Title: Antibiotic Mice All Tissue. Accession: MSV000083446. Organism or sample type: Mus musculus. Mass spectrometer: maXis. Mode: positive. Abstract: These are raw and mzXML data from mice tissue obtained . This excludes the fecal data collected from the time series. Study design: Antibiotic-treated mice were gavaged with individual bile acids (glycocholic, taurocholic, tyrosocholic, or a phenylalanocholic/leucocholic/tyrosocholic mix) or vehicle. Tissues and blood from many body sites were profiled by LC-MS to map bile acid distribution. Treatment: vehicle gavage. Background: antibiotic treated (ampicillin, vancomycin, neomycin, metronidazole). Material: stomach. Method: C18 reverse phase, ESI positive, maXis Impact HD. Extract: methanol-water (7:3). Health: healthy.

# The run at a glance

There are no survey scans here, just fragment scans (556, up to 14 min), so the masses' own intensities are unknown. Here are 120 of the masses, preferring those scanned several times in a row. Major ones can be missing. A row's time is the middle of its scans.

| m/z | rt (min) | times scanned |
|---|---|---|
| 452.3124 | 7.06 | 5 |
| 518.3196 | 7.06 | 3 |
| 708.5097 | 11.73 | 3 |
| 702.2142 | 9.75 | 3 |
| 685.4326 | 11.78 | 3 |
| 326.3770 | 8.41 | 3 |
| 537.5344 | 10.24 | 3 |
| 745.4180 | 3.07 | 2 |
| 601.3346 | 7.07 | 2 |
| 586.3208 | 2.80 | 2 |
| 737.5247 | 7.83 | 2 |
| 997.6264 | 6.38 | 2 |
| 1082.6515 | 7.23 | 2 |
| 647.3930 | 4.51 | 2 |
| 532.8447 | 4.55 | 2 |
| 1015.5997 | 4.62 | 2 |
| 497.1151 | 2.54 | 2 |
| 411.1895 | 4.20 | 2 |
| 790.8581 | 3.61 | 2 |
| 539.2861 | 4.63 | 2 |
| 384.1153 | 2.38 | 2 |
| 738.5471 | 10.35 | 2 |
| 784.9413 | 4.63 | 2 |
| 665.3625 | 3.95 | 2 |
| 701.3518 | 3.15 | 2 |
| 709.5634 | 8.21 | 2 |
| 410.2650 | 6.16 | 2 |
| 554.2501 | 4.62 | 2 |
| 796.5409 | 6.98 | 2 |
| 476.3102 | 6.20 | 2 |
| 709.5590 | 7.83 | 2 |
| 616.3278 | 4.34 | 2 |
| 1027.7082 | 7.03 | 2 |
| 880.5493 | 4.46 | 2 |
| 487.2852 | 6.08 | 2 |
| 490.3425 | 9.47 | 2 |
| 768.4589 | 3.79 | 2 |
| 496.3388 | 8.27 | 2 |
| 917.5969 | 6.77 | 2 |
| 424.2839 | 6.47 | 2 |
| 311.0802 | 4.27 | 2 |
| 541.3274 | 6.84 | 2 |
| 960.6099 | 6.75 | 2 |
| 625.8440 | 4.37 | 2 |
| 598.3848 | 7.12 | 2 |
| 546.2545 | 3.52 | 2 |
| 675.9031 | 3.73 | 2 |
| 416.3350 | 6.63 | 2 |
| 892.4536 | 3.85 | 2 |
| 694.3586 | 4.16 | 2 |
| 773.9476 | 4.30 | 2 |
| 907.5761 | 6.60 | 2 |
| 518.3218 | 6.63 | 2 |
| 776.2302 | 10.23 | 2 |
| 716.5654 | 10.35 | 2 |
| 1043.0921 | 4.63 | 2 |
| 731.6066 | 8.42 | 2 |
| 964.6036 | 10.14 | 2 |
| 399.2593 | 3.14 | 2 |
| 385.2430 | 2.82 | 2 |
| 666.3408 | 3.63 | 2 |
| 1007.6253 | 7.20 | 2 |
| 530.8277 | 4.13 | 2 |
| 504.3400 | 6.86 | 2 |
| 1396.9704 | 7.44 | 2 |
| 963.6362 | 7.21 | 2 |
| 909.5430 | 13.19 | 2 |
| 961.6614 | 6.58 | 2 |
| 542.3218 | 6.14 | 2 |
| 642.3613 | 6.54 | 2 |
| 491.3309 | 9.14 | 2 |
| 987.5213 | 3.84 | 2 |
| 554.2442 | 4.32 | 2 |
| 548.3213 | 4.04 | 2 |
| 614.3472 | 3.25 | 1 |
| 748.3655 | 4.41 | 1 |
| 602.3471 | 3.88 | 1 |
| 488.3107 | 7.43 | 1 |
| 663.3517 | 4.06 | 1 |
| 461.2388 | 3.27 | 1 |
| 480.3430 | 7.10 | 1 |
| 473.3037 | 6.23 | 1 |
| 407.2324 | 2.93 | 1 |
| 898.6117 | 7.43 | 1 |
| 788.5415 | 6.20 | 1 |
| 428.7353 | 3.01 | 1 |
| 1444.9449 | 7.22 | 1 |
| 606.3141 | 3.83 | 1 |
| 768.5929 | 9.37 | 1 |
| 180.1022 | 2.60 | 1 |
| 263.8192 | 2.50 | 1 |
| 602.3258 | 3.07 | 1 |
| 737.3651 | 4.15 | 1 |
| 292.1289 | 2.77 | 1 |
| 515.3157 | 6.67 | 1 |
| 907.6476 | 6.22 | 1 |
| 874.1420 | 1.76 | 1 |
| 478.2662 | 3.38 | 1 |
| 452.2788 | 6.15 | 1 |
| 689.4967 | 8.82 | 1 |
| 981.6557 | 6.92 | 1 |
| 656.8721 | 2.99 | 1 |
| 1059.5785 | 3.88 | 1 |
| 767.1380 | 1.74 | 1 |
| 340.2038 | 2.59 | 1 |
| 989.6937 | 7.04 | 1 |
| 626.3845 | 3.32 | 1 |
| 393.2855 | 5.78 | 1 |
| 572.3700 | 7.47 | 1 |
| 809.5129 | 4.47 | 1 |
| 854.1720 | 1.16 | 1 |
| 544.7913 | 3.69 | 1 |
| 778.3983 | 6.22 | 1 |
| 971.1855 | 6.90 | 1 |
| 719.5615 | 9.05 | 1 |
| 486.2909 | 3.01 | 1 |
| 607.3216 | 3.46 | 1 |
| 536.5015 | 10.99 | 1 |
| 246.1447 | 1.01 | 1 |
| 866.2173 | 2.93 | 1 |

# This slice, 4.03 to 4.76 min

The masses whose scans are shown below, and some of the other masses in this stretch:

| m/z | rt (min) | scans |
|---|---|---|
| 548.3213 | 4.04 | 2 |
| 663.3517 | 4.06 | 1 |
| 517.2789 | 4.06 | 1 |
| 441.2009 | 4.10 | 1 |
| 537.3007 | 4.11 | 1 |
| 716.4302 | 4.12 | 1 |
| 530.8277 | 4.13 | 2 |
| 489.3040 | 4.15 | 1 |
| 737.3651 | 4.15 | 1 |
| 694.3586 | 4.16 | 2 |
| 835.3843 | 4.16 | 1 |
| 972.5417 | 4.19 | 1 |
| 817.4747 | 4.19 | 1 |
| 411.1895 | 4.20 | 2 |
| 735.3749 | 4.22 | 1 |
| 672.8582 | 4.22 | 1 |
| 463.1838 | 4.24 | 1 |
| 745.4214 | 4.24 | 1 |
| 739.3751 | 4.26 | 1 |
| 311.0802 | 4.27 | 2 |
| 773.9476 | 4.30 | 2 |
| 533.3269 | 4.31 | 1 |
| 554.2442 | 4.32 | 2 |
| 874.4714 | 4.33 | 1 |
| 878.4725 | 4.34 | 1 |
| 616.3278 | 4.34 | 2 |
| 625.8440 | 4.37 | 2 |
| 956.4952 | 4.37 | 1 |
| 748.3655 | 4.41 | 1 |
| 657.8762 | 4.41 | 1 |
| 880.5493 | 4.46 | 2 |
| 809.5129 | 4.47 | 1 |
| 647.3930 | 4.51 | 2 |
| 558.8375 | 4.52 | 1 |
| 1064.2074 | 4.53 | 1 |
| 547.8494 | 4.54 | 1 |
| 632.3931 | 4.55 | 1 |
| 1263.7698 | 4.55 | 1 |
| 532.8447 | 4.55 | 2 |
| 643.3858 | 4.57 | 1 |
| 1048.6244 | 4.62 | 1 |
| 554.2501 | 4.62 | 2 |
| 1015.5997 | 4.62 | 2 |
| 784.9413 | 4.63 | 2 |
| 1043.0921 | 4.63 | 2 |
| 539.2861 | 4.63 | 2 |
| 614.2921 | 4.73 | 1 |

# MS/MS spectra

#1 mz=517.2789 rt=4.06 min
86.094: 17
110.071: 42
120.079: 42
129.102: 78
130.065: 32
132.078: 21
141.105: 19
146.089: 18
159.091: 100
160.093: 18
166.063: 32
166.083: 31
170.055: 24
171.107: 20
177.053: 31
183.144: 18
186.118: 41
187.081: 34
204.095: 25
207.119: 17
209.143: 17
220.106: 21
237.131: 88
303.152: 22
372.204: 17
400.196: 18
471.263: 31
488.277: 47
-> Best ion formula, uncertain: C25H37N6O6+. The call may need more than this one scan. Estimated probability 0.55.

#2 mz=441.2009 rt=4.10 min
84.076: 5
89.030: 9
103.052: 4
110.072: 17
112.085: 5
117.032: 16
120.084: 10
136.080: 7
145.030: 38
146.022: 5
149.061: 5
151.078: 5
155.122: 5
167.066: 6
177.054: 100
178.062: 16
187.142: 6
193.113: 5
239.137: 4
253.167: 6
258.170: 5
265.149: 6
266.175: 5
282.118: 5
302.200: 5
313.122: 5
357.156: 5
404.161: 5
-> [M+H]+ of C24H28N2O6; probably Diferuloyl putrescine, COc1cc(C=CC(=O)NCCCCNC(=O)C=Cc2ccc(O)c(OC)c2)ccc1O or a near isomer. Estimated probability 0.76. Class: Cinnamic acids and derivatives.
Ranked candidates for C24H28N2O6 [M+H]+: Diferuloyl putrescine, COc1cc(C=CC(=O)NCCCCNC(=O)C=Cc2ccc(O)c(OC)c2)ccc1O 47% | COc1cc(C=CC(=O)N(CCCCN)C(=O)C=Cc2ccc(O)c(OC)c2)ccc1O 4% | COc1ccc(C=CC(=O)NCCCCNC(=O)C=Cc2ccc(OC)c(O)c2)cc1O 3% | other 46%

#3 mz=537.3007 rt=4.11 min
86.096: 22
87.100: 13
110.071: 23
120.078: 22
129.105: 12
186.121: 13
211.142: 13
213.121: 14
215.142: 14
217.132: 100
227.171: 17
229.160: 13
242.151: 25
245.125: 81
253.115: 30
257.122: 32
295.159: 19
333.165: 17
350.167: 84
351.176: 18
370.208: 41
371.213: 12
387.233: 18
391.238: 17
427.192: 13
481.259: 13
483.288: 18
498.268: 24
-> Small ions: 86.096 C5H12N+. Possible markers: 86.096 (leucine or isoleucine immonium). No formula scored well. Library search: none.

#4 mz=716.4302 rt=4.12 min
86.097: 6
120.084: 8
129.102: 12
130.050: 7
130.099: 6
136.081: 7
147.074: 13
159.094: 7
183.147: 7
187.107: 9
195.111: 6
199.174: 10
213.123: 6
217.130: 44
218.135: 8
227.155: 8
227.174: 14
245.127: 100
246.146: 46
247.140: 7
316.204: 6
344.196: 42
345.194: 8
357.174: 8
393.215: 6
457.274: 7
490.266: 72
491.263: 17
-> Likely formula C36H57N7O8 ([M+H]+, ion C36H58N7O8+). Estimated probability 0.84.

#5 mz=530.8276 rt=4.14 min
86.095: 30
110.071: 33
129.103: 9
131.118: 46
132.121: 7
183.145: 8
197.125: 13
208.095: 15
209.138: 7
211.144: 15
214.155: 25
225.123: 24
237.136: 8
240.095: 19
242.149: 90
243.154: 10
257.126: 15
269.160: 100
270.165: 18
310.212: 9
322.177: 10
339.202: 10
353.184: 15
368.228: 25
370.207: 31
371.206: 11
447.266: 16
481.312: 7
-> Small ions: 129.103 C6H13N2O+, 86.095 C5H12N+. Possible markers: 86.095 (leucine or isoleucine immonium). No formula scored well. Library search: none.

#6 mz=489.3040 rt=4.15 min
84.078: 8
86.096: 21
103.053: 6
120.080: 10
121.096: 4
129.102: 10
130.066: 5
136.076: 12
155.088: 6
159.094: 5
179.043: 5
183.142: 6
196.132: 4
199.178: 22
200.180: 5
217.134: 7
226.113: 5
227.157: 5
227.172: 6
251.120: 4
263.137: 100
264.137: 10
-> Likely formula C26H40N4O5 ([M+H]+, ion C26H41N4O5+). This scan alone may not settle the call. Estimated probability 0.84.
Ranked candidates for C26H40N4O5 [M+H]+: CCC(C)C(NC(=O)C(N)CC(C)C)C(=O)N1CCCC1C(=O)NC(Cc1ccccc1)C(=O)O (in silico) 5% | CCC(C)C(N)C(=O)NC(C(=O)N1CCCC1C(=O)NC(Cc1ccccc1)C(=O)O)C(C)CC (in silico) 3% | CC(C)CC(N)C(=O)NC(CC(C)C)C(=O)N1CCCC1C(=O)NC(Cc1ccccc1)C(=O)O (in silico) 3% | CCC(C)C(N)C(=O)NC(CC(C)C)C(=O)N1CCCC1C(=O)NC(Cc1ccccc1)C(=O)O (in silico) 3% | other 86%

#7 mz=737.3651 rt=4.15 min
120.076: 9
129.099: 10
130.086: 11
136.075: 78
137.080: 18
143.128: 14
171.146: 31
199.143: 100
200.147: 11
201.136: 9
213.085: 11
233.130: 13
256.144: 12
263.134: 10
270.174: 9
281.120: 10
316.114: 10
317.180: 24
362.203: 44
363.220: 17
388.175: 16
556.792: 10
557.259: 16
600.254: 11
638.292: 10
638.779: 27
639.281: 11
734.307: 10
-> Best ion formula, uncertain: C36H54KN6O8+. This ion alone may not settle the call. Estimated probability 0.52.

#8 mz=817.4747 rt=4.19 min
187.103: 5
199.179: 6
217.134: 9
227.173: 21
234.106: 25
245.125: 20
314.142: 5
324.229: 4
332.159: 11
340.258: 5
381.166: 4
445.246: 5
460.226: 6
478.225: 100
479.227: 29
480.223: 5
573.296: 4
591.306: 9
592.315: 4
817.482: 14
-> Likely formula C40H64N8O10 ([M+H]+, ion C40H65N8O10+). Estimated probability 0.71.

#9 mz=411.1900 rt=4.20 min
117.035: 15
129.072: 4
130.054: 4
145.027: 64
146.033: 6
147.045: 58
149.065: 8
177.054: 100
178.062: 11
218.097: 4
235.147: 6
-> Likely COc1cc(C=CC(=O)NCCCCNC(=O)C=Cc2ccc(O)cc2)ccc1O (C23H26N2O5, [M+H]+). Estimated probability 0.77. Class: Cinnamic acids and derivatives.
Ranked candidates for C23H26N2O5 [M+H]+: COc1cc(C=CC(=O)NCCCCNC(=O)C=Cc2ccc(O)cc2)ccc1O 77% | other 23%

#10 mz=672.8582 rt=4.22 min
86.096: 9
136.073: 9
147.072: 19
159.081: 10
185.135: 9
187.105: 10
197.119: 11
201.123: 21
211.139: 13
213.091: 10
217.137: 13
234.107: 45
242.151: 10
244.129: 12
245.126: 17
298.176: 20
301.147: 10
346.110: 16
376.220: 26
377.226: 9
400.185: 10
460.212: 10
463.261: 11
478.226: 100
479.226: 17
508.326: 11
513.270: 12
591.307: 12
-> Small ions: 86.096 C5H12N+. No formula scored well. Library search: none.

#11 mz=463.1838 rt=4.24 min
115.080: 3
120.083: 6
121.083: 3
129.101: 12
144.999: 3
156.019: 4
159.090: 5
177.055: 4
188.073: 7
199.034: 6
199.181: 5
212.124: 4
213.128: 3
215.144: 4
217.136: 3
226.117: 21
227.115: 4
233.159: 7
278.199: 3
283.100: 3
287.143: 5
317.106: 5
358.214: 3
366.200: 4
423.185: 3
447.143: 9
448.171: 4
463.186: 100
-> Likely Diferuloyl putrescine, COc1cc(C=CC(=O)NCCCCNC(=O)C=Cc2ccc(O)c(OC)c2)ccc1O (C24H28N2O6, [M+Na]+). Estimated probability 0.77. Class: Cinnamic acids and derivatives. This ion alone may not settle the call.

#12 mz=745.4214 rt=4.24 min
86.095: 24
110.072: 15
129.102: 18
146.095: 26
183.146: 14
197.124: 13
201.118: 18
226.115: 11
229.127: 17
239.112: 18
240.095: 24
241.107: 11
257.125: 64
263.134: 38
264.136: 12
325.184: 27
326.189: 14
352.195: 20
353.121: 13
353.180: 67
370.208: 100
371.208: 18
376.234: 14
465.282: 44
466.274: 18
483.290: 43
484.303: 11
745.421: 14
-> Small ions: 129.102 C6H13N2O+, 86.095 C5H12N+. Possible markers: 86.095 (leucine or isoleucine immonium). No formula scored well. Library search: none.

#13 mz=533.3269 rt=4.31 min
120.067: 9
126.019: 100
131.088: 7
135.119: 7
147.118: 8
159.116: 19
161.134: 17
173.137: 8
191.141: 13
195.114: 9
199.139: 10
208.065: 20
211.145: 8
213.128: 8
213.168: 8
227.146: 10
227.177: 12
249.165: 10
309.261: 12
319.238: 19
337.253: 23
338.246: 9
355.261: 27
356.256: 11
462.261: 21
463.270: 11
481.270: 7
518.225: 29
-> Fragment formulas: 355.261 C24H35O2+, 126.019 C5H4NO3+. Likely formula C26H45NO7S ([M+NH4]+, ion C26H49N2O7S+). Estimated probability 0.77.
Ranked candidates for C26H45NO7S [M+NH4]+: taurohyocholic acid, CC(CCC(=O)NCCS(=O)(=O)O)C1CCC2C3C(O)C(O)C4CC(O)CCC4(C)C3CCC12C 8% | CC(CCC(=O)NCCS(=O)(=O)O)C1CCC2C3(O)CCC4CC(O)CCC4(C)C3CC(O)C12C 4% | other 88%

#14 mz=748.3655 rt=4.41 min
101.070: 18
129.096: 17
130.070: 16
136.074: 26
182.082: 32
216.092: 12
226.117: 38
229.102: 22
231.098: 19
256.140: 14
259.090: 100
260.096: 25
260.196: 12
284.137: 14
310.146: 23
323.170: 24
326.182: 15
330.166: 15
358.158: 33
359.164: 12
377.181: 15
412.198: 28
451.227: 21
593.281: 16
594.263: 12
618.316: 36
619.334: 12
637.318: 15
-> Small ions: 101.070 C4H9N2O+. No formula scored well. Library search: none.

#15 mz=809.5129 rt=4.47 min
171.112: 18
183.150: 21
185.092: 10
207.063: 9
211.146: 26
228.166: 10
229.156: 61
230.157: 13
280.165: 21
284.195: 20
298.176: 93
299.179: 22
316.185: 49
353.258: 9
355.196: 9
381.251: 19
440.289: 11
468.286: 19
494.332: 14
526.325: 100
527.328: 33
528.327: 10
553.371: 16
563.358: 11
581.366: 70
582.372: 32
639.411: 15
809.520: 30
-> Best ion formula, uncertain: C39H69N8O10+. Estimated probability 0.58.

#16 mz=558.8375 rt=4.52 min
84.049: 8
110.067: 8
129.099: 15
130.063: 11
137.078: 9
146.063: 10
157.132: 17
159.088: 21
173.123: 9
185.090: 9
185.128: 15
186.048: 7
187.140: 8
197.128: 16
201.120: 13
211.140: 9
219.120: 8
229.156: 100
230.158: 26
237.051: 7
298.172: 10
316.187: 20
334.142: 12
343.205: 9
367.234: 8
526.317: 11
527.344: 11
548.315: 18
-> No formula scored well. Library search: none.

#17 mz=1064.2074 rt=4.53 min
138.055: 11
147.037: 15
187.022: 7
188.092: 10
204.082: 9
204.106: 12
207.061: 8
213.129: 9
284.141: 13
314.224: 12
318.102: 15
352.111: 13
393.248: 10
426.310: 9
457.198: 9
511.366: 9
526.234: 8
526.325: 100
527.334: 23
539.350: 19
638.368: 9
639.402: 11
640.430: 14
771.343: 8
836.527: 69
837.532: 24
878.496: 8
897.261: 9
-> Small ions: 138.055 C7H8NO2+. No formula scored well. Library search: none.

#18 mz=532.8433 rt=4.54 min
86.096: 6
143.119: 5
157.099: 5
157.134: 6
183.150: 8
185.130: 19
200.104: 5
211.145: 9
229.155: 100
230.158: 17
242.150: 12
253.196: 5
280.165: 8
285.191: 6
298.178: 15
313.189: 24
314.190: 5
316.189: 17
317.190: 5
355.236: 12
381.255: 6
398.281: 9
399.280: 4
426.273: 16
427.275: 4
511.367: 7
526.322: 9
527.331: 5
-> Small ions: 157.134 C8H17N2O+, 86.096 C5H12N+. No formula scored well. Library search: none.

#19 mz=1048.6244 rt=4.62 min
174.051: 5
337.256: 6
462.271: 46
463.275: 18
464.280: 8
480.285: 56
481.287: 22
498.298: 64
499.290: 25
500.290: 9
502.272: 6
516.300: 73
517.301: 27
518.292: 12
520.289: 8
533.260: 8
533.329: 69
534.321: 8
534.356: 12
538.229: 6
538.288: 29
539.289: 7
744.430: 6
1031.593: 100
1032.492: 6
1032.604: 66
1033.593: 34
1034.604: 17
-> Mass differences fit NH3 to 1031.593. Best ion formula, uncertain: C52H94N3O14S2+. This ion alone may not settle the call. Estimated probability 0.89.

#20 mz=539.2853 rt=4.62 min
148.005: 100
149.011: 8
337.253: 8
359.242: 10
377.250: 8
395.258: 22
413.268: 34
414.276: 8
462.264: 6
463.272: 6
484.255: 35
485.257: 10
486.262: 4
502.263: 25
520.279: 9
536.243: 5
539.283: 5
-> [M+Na]+ of C26H45NO7S; probably Taurocholic acid, CC(CCC(=O)NCCS(=O)(=O)O)C1CCC2C3C(O)CC4CC(O)CCC4(C)C3CC(O)C12C or a near isomer. What was isolated is the M+1 isotope of that ion. Estimated probability 0.78.

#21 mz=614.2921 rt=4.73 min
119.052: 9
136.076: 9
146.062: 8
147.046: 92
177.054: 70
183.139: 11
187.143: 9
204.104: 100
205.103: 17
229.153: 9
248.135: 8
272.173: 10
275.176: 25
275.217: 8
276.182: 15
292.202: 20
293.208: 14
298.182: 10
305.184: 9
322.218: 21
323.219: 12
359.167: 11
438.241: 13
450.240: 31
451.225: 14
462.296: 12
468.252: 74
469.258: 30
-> Small ions: 136.076 C8H10NO+. No formula scored well. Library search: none.

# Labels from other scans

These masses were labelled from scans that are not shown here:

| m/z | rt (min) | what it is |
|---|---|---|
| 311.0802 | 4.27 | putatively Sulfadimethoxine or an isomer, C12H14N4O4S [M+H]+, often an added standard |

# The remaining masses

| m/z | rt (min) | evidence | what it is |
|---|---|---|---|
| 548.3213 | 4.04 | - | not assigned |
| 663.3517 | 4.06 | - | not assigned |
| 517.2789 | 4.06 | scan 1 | tentatively C25H37N6O6+ |
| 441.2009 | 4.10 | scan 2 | likely Diferuloyl putrescine or an isomer, C24H28N2O6 [M+H]+ |
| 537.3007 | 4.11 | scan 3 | not assigned |
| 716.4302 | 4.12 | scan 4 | probably C36H57N7O8 [M+H]+ |
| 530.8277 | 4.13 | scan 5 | not assigned |
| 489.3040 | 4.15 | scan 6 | probably C26H40N4O5 [M+H]+ |
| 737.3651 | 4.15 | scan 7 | tentatively C36H54KN6O8+ |
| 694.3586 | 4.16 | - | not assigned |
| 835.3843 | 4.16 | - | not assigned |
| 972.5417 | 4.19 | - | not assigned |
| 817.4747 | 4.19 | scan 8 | probably C40H64N8O10 [M+H]+ |
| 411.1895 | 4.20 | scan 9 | likely COc1cc(C=CC(=O)NCCCCNC(=O)C=Cc2ccc(O)cc2)ccc1O, C23H26N2O5 [M+H]+ |
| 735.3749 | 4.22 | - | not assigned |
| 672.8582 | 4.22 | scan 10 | not assigned |
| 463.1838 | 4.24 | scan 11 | likely Diferuloyl putrescine, C24H28N2O6 [M+Na]+ |
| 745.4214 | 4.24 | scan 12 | not assigned |
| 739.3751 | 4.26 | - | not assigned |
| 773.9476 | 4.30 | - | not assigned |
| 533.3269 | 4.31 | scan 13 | probably C26H45NO7S [M+NH4]+ |
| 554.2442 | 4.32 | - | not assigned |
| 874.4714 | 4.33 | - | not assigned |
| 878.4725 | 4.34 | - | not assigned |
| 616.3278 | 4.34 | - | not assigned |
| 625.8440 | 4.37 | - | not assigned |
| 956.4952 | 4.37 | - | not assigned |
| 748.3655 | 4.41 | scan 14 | not assigned |
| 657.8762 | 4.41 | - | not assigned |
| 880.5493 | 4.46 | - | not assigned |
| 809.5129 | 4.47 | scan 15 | tentatively C39H69N8O10+ |
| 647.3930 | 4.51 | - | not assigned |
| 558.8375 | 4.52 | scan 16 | not assigned |
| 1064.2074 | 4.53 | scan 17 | not assigned |
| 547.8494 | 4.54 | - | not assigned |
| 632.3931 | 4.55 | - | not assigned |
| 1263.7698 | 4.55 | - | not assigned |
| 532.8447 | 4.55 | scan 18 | not assigned |
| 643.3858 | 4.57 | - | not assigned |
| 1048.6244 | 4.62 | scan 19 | tentatively C52H94N3O14S2+ |
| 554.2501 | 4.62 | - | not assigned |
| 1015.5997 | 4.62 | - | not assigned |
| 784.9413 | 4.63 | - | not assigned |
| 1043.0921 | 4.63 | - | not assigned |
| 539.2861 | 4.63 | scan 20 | perhaps an isotope peak of C26H45NNaO7S+ |
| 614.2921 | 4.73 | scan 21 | not assigned |